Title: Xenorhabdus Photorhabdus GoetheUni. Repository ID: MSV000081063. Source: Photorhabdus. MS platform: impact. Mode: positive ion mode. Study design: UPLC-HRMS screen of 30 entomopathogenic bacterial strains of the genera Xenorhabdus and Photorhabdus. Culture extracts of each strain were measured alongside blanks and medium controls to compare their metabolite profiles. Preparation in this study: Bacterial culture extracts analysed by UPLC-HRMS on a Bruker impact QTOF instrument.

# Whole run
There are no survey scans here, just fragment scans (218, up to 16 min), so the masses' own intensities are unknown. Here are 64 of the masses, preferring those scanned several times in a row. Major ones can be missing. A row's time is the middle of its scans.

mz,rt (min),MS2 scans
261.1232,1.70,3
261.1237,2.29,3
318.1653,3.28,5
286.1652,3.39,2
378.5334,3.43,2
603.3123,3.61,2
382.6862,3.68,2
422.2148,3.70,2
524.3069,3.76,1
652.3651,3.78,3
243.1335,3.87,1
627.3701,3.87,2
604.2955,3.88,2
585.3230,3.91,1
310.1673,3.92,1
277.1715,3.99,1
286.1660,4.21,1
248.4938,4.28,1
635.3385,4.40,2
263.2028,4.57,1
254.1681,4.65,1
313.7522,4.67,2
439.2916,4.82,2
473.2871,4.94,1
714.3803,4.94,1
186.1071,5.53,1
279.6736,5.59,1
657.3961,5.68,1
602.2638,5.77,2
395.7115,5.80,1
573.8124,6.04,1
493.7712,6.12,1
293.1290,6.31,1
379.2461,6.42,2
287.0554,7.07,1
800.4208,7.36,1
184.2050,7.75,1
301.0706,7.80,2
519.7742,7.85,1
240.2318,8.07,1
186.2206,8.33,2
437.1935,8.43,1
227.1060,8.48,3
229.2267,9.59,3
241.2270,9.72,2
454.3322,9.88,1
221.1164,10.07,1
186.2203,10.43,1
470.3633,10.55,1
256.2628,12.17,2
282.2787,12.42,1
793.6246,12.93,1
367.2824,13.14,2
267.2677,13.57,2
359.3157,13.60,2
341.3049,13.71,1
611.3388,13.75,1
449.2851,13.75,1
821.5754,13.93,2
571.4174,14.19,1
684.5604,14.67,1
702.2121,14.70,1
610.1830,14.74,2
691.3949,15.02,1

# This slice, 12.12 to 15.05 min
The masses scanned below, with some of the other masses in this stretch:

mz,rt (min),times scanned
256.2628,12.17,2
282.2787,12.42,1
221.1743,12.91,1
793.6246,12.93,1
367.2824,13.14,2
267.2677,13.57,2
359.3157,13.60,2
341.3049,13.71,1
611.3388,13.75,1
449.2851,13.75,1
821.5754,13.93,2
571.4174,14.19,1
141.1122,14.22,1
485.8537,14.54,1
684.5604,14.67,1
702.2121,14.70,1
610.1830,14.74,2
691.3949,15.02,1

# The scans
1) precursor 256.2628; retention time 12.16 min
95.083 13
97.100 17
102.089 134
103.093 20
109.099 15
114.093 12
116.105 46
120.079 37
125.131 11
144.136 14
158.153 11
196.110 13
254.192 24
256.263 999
Ion C16H34NO+, likely [M+H]+ of C16H33NO; structure open. Class: Fatty Acyls.
Assigned peaks:
  95.083 C7H11+
  97.100 C7H13+ (C9H21NO lost)
  102.089 C5H12NO+ (C11H22 lost)
  109.099 C8H13+
  116.105 C6H14NO+ (C10H20 lost)
  125.131 C9H17+ (C7H17NO lost)
  144.136 C8H18NO+ (C8H16 lost)
  158.153 C9H20NO+ (C7H14 lost)
  256.263 C16H34NO+ precursor
Chance of each structure for C16H33NO [M+H]+:
  Palmitamide, CCCCCCCCCCCCCCCC(N)=O, p=0.10
  N,N-dimethyltetradecanamide, CCCCCCCCCCCCCC(=O)N(C)C, p=0.05
  N-methylpentadecanamide, CCCCCCCCCCCCCCC(=O)NC, p=0.04
  something else, p=0.81

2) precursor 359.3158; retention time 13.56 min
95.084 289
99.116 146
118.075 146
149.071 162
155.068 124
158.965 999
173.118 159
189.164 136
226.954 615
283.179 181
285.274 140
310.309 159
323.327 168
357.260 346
The ion is C21H43O4+. This scan alone may not settle the call. Some main peaks are unassigned, so the spectrum may be mixed.

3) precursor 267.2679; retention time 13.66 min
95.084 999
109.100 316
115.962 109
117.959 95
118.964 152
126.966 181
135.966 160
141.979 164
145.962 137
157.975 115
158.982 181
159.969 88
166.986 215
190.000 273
Tentative composition C18H35O+. This scan alone may not settle the call. Some main peaks are unassigned, so the spectrum may be mixed.

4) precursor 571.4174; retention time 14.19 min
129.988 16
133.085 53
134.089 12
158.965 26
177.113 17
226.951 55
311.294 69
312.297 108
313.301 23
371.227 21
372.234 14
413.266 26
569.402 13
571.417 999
Ion C30H60NaO8+, likely [M+Na]+ of C30H60O8; structure open.
Assigned peaks:
  311.294 C20H39O2+
  571.417 C30H60NaO8+ precursor
Chance of each structure for C30H60O8 [M+Na]+:
  CCCCCCCCCCCCCCCCCC(=O)OCCOCCOCCOCCOCCOCCO, p=0.34
  something else, p=0.66

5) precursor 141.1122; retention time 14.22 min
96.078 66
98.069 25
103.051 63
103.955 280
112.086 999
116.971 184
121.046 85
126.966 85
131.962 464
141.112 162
Ion C6H13N4+, likely [M+H]+ of C6H12N4; structure open.
Assigned peaks:
  112.086 C5H10N3+ (CH3N lost)
  141.112 C6H13N4+ precursor
Chance of each structure for C6H12N4 [M+H]+:
  Methenamine, C1N2CN3CN1CN(C2)C3, p=0.28
  1,3,5,7-tetrazatricyclo[5.1.1.13,5]decane, C1N2CN1CN1CN(C1)C2, p=0.08
  1,3,5-triazatricyclo[3.3.1.03,7]nonan-7-amine, NC12CN3CN(CN1C3)C2, p=0.03
  something else, p=0.61

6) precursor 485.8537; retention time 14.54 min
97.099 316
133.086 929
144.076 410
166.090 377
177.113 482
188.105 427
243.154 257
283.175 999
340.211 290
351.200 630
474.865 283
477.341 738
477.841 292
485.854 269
Small ions: 97.099 C7H13+. No formula scored well. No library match.

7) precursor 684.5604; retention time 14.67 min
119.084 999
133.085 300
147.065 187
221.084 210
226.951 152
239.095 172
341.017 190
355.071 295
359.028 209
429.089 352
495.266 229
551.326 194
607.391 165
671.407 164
Ion C36H78NO10+, likely [M+NH4]+ of C36H74O10; structure open.

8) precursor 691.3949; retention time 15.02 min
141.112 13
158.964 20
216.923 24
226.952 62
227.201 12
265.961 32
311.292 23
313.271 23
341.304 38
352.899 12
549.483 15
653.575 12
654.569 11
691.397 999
Tentative composition C40H60KO7+. Another ion of the same compound would help confirm this.

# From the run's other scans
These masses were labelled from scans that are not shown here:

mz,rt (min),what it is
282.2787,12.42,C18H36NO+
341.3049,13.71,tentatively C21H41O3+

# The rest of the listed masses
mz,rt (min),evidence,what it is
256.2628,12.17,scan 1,probably C16H33NO [M+H]+
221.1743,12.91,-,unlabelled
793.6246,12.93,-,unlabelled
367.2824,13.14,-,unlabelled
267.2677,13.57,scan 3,tentatively C18H35O+ (the spectrum may be mixed)
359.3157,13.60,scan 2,probably C21H43O4+ (the spectrum may be mixed)
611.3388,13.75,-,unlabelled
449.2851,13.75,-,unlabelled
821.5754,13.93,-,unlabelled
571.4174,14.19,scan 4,probably C30H60O8 [M+Na]+
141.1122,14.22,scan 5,probably C6H12N4 [M+H]+
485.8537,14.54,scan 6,unlabelled
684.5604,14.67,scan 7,probably C36H74O10 [M+NH4]+
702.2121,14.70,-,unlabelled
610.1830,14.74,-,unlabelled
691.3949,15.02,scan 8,tentatively C40H60KO7+